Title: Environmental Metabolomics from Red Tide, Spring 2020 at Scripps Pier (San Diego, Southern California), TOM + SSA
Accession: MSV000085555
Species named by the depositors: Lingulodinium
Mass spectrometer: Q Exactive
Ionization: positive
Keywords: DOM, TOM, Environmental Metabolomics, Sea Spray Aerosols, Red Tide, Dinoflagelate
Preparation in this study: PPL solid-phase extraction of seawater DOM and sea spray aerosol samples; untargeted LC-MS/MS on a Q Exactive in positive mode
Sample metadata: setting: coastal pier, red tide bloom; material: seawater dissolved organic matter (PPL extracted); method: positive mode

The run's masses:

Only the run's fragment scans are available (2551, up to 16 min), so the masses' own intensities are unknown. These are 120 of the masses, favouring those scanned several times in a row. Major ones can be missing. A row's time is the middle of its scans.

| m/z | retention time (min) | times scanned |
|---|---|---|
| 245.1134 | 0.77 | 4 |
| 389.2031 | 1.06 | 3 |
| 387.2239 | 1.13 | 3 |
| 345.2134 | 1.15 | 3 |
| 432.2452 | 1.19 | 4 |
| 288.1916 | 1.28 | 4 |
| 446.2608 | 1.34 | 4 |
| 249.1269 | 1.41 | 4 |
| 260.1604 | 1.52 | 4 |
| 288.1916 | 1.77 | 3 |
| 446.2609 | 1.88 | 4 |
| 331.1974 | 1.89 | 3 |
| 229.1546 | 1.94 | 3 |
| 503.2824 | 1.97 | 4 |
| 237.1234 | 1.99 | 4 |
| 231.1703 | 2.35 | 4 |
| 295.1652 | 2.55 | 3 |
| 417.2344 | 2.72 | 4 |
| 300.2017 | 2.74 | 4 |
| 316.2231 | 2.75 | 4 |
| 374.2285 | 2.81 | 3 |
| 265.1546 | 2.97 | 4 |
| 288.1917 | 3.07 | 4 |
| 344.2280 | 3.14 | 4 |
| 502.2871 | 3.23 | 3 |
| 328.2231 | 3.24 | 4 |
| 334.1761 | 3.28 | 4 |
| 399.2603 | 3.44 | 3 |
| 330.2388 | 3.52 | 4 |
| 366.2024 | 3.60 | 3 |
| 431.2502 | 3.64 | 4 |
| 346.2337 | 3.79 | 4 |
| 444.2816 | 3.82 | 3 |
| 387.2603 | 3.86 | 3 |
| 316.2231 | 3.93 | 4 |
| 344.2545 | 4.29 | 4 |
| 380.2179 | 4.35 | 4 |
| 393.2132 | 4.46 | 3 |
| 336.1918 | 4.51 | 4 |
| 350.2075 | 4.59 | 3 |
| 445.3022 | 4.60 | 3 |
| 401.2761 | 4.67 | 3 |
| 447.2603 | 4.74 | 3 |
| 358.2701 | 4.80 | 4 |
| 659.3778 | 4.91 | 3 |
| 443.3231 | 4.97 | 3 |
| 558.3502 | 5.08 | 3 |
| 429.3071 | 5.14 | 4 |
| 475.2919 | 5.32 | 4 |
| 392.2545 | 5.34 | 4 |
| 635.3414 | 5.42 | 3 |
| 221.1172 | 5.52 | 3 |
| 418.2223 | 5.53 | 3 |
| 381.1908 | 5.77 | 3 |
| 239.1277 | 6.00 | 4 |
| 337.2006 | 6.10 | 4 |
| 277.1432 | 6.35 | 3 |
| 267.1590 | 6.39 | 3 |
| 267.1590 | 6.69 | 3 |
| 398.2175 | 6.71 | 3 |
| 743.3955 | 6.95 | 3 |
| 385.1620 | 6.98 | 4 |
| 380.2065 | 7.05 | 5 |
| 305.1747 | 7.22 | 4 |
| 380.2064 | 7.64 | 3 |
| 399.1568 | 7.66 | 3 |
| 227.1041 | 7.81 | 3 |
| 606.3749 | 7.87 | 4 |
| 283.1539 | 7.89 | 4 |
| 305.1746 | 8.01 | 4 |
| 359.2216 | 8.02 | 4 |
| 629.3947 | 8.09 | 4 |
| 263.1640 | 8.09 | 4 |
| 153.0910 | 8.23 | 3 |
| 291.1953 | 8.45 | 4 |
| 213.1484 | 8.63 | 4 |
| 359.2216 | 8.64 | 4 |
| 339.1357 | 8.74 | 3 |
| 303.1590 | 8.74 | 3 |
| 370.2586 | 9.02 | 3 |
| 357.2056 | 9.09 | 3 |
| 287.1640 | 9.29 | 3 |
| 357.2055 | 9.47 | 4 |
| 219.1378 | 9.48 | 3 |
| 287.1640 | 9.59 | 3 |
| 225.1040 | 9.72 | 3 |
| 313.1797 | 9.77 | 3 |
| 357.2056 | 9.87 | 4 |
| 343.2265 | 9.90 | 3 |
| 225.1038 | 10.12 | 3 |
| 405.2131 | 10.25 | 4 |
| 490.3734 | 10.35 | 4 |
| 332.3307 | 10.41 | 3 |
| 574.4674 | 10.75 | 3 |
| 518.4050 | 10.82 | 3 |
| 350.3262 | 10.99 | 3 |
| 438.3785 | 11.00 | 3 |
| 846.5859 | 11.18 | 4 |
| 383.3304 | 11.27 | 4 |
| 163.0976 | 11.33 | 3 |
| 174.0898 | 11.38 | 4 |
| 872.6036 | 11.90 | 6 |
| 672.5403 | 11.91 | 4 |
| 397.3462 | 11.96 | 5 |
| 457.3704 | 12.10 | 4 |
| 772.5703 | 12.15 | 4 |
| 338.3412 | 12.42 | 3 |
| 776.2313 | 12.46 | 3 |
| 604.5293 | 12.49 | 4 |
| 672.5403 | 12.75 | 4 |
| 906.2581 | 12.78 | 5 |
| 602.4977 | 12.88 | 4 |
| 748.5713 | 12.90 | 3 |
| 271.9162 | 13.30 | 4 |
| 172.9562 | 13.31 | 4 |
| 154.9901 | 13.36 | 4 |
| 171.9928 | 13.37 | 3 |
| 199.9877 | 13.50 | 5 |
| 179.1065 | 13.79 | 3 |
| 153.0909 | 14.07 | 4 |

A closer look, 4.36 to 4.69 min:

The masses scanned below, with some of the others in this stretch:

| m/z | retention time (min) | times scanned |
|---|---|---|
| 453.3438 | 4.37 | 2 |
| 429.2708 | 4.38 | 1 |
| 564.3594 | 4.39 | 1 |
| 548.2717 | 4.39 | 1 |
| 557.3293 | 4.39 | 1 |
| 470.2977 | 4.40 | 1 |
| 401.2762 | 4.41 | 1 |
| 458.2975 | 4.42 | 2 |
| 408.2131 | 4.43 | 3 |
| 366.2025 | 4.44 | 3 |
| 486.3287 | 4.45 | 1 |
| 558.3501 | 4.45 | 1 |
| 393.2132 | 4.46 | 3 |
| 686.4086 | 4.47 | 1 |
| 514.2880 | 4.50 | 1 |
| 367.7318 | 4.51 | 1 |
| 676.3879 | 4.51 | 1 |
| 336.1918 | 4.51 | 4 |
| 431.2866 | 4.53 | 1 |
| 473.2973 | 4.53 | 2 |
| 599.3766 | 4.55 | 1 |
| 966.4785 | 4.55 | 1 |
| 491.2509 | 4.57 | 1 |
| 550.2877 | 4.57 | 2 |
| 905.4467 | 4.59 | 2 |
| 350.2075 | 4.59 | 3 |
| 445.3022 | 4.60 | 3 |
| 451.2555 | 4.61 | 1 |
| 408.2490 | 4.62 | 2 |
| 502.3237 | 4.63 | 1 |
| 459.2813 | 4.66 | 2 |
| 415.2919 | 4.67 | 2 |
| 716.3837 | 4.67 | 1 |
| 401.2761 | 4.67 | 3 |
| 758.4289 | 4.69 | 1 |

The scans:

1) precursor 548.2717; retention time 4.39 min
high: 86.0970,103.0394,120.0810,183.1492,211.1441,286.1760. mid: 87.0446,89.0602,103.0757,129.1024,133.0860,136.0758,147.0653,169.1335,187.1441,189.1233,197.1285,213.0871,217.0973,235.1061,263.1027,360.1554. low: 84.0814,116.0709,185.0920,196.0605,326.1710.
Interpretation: Likely formula C26H37N5O8 ([M+H]+, ion C26H38N5O8+). (p = 0.82). Class: Polypeptides.
Peak assignments: 84.0814 C5H10N+; 86.0970 C5H12N+; 87.0446 C4H7O2+; 89.0602 C4H9O2+; 103.0394 C4H7O3+; 103.0757 C5H11O2+; 116.0709 C5H10NO2+; 129.1024 C6H13N2O+; 133.0860 C6H13O3+; 136.0758 C8H10NO+; 147.0653 C6H11O4+; 169.1335 C9H17N2O+; 183.1492 C10H19N2O+; 185.0920 C8H13N2O3+; 187.1441 C9H19N2O2+; 189.1233 C8H17N2O3+; 196.0605 C9H10NO4+; 197.1285 C10H17N2O2+; 211.1441 C11H19N2O2+; 213.0871 C9H13N2O4+; 217.0973 C12H13N2O2+; 263.1027 C13H15N2O4+; 286.1760 C13H24N3O4+; 326.1710 C15H24N3O5+; 360.1554 C18H22N3O5+

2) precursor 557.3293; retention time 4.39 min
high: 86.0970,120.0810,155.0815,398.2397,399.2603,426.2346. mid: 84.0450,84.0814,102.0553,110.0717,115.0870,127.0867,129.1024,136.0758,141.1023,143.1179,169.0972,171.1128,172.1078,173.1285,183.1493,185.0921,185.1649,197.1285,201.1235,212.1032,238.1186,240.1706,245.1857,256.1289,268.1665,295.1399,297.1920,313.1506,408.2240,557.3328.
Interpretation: Ion formula probably C25H45N6O8+. The call may need more than this one scan. (p = 0.59).
Peak assignments: 84.0450 C4H6NO+; 84.0814 C5H10N+; 86.0970 C5H12N+; 102.0553 C4H8NO2+; 110.0717 C5H8N3+; 115.0870 C5H11N2O+; 127.0867 C6H11N2O+; 129.1024 C6H13N2O+; 136.0758 C8H10NO+; 141.1023 C7H13N2O+; 143.1179 C7H15N2O+; 155.0815 C7H11N2O2+; 169.0972 C8H13N2O2+; 171.1128 C8H15N2O2+; 172.1078 C7H14N3O2+; 173.1285 C8H17N2O2+; 183.1493 C10H19N2O+; 185.0921 C8H13N2O3+; 185.1649 C10H21N2O+; 197.1285 C10H17N2O2+; 201.1235 C9H17N2O3+; 212.1032 C9H14N3O3+; 238.1186 C11H16N3O3+; 240.1706 C12H22N3O2+; 245.1857 C12H25N2O3+; 256.1289 C11H18N3O4+; 268.1665 C13H22N3O3+; 313.1506 C13H21N4O5+; 398.2397 C18H32N5O5+; 399.2603 C19H35N4O5+; 408.2240 C19H30N5O5+; 426.2346 C19H32N5O6+; 557.3328 precursor

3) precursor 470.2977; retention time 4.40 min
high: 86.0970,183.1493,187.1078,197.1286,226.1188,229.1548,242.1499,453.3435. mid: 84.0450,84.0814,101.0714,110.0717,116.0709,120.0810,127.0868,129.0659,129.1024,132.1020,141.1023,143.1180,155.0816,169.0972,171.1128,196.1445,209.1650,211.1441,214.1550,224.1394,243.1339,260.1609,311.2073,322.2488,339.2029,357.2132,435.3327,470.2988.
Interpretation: Tentatively CCC(C)C(NC(=O)C1CCCN1C(=O)C(CCC(N)=O)NC(=O)C(N)CC(C)C)C(=O)O or a related isomer (C22H39N5O6, [M+H]+). (p = 0.51).
Peak assignments: 84.0450 C4H6NO+; 84.0814 C5H10N+; 86.0970 C5H12N+; 101.0714 C4H9N2O+; 110.0717 C5H8N3+; 116.0709 C5H10NO2+; 127.0868 C6H11N2O+; 129.0659 C5H9N2O2+; 129.1024 C6H13N2O+; 132.1020 C6H14NO2+; 141.1023 C7H13N2O+; 143.1180 C7H15N2O+; 155.0816 C7H11N2O2+; 169.0972 C8H13N2O2+; 171.1128 C8H15N2O2+; 183.1493 C10H19N2O+; 187.1078 C8H15N2O3+; 196.1445 C10H18N3O+; 197.1286 C10H17N2O2+; 209.1650 C12H21N2O+; 211.1441 C11H19N2O2+; 214.1550 C10H20N3O2+; 224.1394 C11H18N3O2+; 226.1188 C10H16N3O3+; 229.1548 C11H21N2O3+; 242.1499 C11H20N3O3+; 243.1339 C11H19N2O4+; 260.1609 C11H22N3O4+; 311.2073 C15H27N4O3+; 322.2488 C18H32N3O2+; 339.2029 C16H27N4O4+; 357.2132 C16H29N4O5+; 470.2988 precursor

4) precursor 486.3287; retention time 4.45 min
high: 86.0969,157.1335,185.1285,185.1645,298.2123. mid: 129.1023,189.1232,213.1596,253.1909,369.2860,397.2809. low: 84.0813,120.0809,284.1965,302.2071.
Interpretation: Tentatively CCC(C)C(N)C(=O)NC(C)C(=O)NC(C)C(=O)NC(CC(C)C)C(=O)NC(C(=O)O)C(C)C or a related isomer (C23H43N5O6, [M+H]+). (p = 0.51).
Peak assignments: 84.0813 C5H10N+; 86.0969 C5H12N+; 129.1023 C6H13N2O+; 157.1335 C8H17N2O+; 185.1285 C9H17N2O2+; 185.1645 C10H21N2O+; 189.1232 C8H17N2O3+; 213.1596 C11H21N2O2+; 253.1909 C14H25N2O2+; 284.1965 C14H26N3O3+; 298.2123 C15H28N3O3+; 302.2071 C14H28N3O4+; 369.2860 C19H37N4O3+; 397.2809 C20H37N4O4+

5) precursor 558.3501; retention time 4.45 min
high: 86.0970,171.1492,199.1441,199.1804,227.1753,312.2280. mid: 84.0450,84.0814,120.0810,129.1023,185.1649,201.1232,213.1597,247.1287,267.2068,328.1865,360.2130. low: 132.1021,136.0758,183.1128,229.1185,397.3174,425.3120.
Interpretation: Ion formula probably C26H48N5O8+. The call may need more than this one scan. (p = 0.63).
Peak assignments: 84.0450 C4H6NO+; 84.0814 C5H10N+; 86.0970 C5H12N+; 129.1023 C6H13N2O+; 132.1021 C6H14NO2+; 136.0758 C8H10NO+; 171.1492 C9H19N2O+; 183.1128 C9H15N2O2+; 185.1649 C10H21N2O+; 199.1441 C10H19N2O2+; 199.1804 C11H23N2O+; 201.1232 C9H17N2O3+; 213.1597 C11H21N2O2+; 227.1753 C12H23N2O2+; 229.1185 C10H17N2O4+; 247.1287 C10H19N2O5+; 267.2068 C15H27N2O2+; 312.2280 C16H30N3O3+; 328.1865 C15H26N3O5+; 360.2130 C16H30N3O6+; 397.3174 C21H41N4O3+

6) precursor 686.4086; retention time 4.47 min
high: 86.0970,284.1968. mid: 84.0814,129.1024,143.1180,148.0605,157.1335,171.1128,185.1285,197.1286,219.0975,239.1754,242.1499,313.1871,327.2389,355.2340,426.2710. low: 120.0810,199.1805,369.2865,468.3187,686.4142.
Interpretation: Likely formula C31H55N7O10 ([M+H]+, ion C31H56N7O10+). (p = 0.82).
Peak assignments: 84.0814 C5H10N+; 86.0970 C5H12N+; 129.1024 C6H13N2O+; 143.1180 C7H15N2O+; 148.0605 C5H10NO4+; 157.1335 C8H17N2O+; 171.1128 C8H15N2O2+; 185.1285 C9H17N2O2+; 197.1286 C10H17N2O2+; 199.1805 C11H23N2O+; 219.0975 C8H15N2O5+; 239.1754 C13H23N2O2+; 242.1499 C11H20N3O3+; 284.1968 C14H26N3O3+; 327.2389 C16H31N4O3+; 369.2865 C19H37N4O3+; 686.4142 precursor

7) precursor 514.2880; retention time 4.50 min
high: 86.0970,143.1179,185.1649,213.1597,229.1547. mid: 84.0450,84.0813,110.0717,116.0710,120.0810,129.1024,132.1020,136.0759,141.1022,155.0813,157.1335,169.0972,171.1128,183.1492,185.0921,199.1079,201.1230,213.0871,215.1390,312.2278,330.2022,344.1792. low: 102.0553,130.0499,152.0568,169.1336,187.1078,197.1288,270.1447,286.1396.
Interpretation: Fragments with one fitting formula: 171.1128 C8H15N2O2+, 169.0972 C8H13N2O2+, 157.1335 C8H17N2O+, 143.1179 C7H15N2O+, 141.1022 C7H13N2O+, 136.0759 C8H10NO+, 132.1020 C6H14NO2+, 129.1024 C6H13N2O+, 116.0710 C5H10NO2+, 110.0717 C5H8N3+, 86.0970 C5H12N+, 84.0813 C5H10N+, 84.0450 C4H6NO+. Commonly read as 86.0970 (leucine or isoleucine immonium), though other structures fit. No confident formula. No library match.

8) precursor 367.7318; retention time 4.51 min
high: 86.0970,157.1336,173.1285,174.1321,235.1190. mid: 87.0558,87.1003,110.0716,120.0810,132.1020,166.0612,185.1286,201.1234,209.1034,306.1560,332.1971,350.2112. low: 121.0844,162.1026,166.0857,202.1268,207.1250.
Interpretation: Fragments with one fitting formula: 157.1336 C8H17N2O+, 132.1020 C6H14NO2+, 110.0716 C5H8N3+, 87.0558 C3H7N2O+, 86.0970 C5H12N+. Commonly read as 110.0716 (histidine immonium), 86.0970 (leucine or isoleucine immonium), though other structures fit. No confident formula. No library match.

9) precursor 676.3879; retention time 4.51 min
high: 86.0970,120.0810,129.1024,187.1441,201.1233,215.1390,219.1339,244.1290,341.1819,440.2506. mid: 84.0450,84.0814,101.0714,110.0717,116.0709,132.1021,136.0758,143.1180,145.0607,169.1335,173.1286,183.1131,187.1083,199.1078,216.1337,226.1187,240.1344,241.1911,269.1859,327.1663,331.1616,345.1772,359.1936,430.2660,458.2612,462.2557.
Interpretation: Fragments with one fitting formula: 173.1286 C8H17N2O2+, 169.1335 C9H17N2O+, 145.0607 C5H9N2O3+, 143.1180 C7H15N2O+, 136.0758 C8H10NO+, 132.1021 C6H14NO2+, 129.1024 C6H13N2O+, 116.0709 C5H10NO2+, 110.0717 C5H8N3+, 101.0714 C4H9N2O+, 86.0970 C5H12N+, 84.0814 C5H10N+, 84.0450 C4H6NO+. Commonly read as 86.0970 (leucine or isoleucine immonium), 84.0814 (lysine or pipecolate immonium), 84.0450 (glutamate or glutamine fragment), though other structures fit. No confident formula. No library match.

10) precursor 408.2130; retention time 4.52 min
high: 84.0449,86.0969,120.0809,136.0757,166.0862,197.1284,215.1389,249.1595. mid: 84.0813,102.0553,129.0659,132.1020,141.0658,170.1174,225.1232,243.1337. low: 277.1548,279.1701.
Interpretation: Tentatively Glu-Ile-Phe, CCC(C)C(NC(=O)C(N)CCC(=O)O)C(=O)NC(Cc1ccccc1)C(=O)O or a related isomer (C20H29N3O6, [M+H]+). (p = 0.53). Class: Polypeptides.
Peak assignments: 84.0449 C4H6NO+; 84.0813 C5H10N+; 86.0969 C5H12N+; 102.0553 C4H8NO2+; 129.0659 C5H9N2O2+; 132.1020 C6H14NO2+; 136.0757 C8H10NO+; 141.0658 C6H9N2O2+; 166.0862 C9H12NO2+; 170.1174 C9H16NO2+; 197.1284 C10H17N2O2+; 215.1389 C10H19N2O3+; 225.1232 C11H17N2O3+; 243.1337 C11H19N2O4+; 249.1595 C14H21N2O2+; 277.1548 C15H21N2O3+; 279.1701 C15H23N2O3+

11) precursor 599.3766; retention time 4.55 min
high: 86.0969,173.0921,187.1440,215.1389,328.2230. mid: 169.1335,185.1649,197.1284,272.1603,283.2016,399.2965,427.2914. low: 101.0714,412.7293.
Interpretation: Likely formula C28H50N6O8 ([M+H]+, ion C28H51N6O8+). (p = 0.82).
Peak assignments: 86.0969 C5H12N+; 101.0714 C4H9N2O+; 169.1335 C9H17N2O+; 173.0921 C7H13N2O3+; 185.1649 C10H21N2O+; 187.1440 C9H19N2O2+; 197.1284 C10H17N2O2+; 215.1389 C10H19N2O3+; 272.1603 C12H22N3O4+; 283.2016 C15H27N2O3+; 328.2230 C16H30N3O4+; 399.2965 C20H39N4O4+; 427.2914 C21H39N4O5+

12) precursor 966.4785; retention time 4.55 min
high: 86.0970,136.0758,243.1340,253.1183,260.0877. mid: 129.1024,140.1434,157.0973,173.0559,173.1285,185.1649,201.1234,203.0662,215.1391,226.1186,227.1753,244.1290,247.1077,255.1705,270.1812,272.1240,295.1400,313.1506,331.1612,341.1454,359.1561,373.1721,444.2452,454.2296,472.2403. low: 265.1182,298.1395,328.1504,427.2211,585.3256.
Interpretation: Ion formula probably C43H68N9O16+. (p = 0.51).
Peak assignments: 86.0970 C5H12N+; 129.1024 C6H13N2O+; 136.0758 C8H10NO+; 140.1434 C9H18N+; 157.0973 C7H13N2O2+; 173.0559 C6H9N2O4+; 173.1285 C8H17N2O2+; 185.1649 C10H21N2O+; 201.1234 C9H17N2O3+; 203.0662 C7H11N2O5+; 215.1391 C10H19N2O3+; 226.1186 C10H16N3O3+; 227.1753 C12H23N2O2+; 243.1340 C11H19N2O4+; 244.1290 C10H18N3O4+; 247.1077 C13H15N2O3+; 253.1183 C12H17N2O4+; 255.1705 C13H23N2O3+; 260.0877 C9H14N3O6+; 265.1182 C13H17N2O4+; 270.1812 C13H24N3O3+; 272.1240 C11H18N3O5+; 298.1395 C13H20N3O5+; 328.1504 C14H22N3O6+; 427.2211 C20H27N8O3+

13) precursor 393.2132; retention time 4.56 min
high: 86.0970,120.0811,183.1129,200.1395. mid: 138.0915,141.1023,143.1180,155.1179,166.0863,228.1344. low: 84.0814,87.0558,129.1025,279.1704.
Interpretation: Tentatively Asn-Ile-Phe, CCC(C)C(NC(=O)C(N)CC(N)=O)C(=O)NC(Cc1ccccc1)C(=O)O or a related isomer (C19H28N4O5, [M+H]+). (p = 0.52). Class: Polypeptides.
Peak assignments: 84.0814 C5H10N+; 86.0970 C5H12N+; 87.0558 C3H7N2O+; 129.1025 C6H13N2O+; 138.0915 C8H12NO+; 141.1023 C7H13N2O+; 143.1180 C7H15N2O+; 155.1179 C8H15N2O+; 166.0863 C9H12NO2+; 183.1129 C9H15N2O2+; 200.1395 C9H18N3O2+; 228.1344 C10H18N3O3+; 279.1704 C15H23N2O3+
Possible structures for C19H28N4O5 [M+H]+ (probability): Asn-Ile-Phe, CCC(C)C(NC(=O)C(N)CC(N)=O)C(=O)NC(Cc1ccccc1)C(=O)O: 0.10; Asn-Leu-Phe, CC(C)CC(NC(=O)C(N)CC(N)=O)C(=O)NC(Cc1ccccc1)C(=O)O: 0.08; not listed: 0.82

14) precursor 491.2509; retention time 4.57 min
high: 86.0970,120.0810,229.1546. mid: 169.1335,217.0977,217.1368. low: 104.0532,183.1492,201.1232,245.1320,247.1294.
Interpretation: Fragments with one fitting formula: 169.1335 C9H17N2O+, 86.0970 C5H12N+. Commonly read as 86.0970 (leucine or isoleucine immonium), though other structures fit. No confident formula. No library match.

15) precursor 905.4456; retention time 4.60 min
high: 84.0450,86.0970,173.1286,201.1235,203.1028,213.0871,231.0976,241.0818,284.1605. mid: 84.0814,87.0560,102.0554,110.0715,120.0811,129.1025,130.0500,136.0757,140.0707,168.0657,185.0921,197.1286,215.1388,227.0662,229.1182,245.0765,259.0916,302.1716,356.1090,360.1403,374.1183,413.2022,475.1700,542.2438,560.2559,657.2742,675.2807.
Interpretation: Fragments with one fitting formula: 173.1286 C8H17N2O2+, 168.0657 C8H10NO3+, 140.0707 C7H10NO2+, 136.0757 C8H10NO+, 130.0500 C5H8NO3+, 129.1025 C6H13N2O+, 110.0715 C5H8N3+, 102.0554 C4H8NO2+, 87.0560 C3H7N2O+, 86.0970 C5H12N+, 84.0814 C5H10N+, 84.0450 C4H6NO+. Commonly read as 86.0970 (leucine or isoleucine immonium), 84.0450 (glutamate or glutamine fragment), though other structures fit. No confident formula. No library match.

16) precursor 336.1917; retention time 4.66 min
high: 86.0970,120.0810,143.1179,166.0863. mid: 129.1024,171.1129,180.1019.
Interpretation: Likely formula C17H25N3O4 ([M+H]+, ion C17H26N3O4+). (p = 0.99).
Peak assignments: 86.0970 C5H12N+; 129.1024 C6H13N2O+; 143.1179 C7H15N2O+; 166.0863 C9H12NO2+; 171.1129 C8H15N2O2+; 180.1019 C10H14NO2+
Possible structures for C17H25N3O4 [M+H]+ (probability): Gly-Leu-Phe, CC(C)CC(NC(=O)CN)C(=O)NC(Cc1ccccc1)C(=O)O: 0.20; Leu-Gly-Phe, CC(C)CC(N)C(=O)NCC(=O)NC(Cc1ccccc1)C(=O)O: 0.05; Val-Ala-Phe, CC(NC(=O)C(N)C(C)C)C(=O)NC(Cc1ccccc1)C(=O)O: 0.04; not listed: 0.71

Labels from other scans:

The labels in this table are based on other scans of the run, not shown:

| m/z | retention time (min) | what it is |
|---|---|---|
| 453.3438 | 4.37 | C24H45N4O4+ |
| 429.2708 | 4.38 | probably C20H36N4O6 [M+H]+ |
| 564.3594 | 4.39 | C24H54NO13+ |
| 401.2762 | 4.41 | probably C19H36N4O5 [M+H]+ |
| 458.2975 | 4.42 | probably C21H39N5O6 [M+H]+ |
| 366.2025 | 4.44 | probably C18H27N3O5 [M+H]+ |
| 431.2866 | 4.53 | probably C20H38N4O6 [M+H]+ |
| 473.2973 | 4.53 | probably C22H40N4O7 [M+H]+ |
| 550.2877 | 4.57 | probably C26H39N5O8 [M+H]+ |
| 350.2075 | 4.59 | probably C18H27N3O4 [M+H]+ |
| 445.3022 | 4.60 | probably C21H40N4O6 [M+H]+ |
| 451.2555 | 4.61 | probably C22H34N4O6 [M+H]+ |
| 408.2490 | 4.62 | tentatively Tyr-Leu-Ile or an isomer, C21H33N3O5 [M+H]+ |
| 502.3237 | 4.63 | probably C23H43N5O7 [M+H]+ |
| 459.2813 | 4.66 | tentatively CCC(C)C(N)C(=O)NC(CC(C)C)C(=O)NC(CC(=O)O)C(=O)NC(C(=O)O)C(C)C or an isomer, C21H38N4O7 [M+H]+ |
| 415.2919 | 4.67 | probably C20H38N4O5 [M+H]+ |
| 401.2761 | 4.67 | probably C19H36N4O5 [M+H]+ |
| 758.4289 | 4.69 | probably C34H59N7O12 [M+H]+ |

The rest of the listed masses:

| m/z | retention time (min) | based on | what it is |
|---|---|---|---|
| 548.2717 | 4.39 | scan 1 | probably C26H37N5O8 [M+H]+ |
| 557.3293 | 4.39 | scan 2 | tentatively C25H45N6O8+ |
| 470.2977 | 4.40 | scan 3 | tentatively CCC(C)C(NC(=O)C1CCCN1C(=O)C(CCC(N)=O)NC(=O)C(N)CC(C)C)C(=O)O or an isomer, C22H39N5O6 [M+H]+ |
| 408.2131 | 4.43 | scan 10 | tentatively Glu-Ile-Phe or an isomer, C20H29N3O6 [M+H]+ |
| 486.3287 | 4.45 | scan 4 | tentatively CCC(C)C(N)C(=O)NC(C)C(=O)NC(C)C(=O)NC(CC(C)C)C(=O)NC(C(=O)O)C(C)C or an isomer, C23H43N5O6 [M+H]+ |
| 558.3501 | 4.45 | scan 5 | tentatively C26H48N5O8+ |
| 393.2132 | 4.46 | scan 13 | tentatively Asn-Ile-Phe or an isomer, C19H28N4O5 [M+H]+ |
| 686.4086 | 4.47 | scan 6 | probably C31H55N7O10 [M+H]+ |
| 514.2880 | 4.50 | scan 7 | not assigned |
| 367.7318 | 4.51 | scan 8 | not assigned |
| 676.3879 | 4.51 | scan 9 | not assigned |
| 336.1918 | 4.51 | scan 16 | probably C17H25N3O4 [M+H]+ |
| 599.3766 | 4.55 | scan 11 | probably C28H50N6O8 [M+H]+ |
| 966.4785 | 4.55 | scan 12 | tentatively C43H68N9O16+ |
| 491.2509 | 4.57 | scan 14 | not assigned |
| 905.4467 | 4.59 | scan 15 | not assigned |
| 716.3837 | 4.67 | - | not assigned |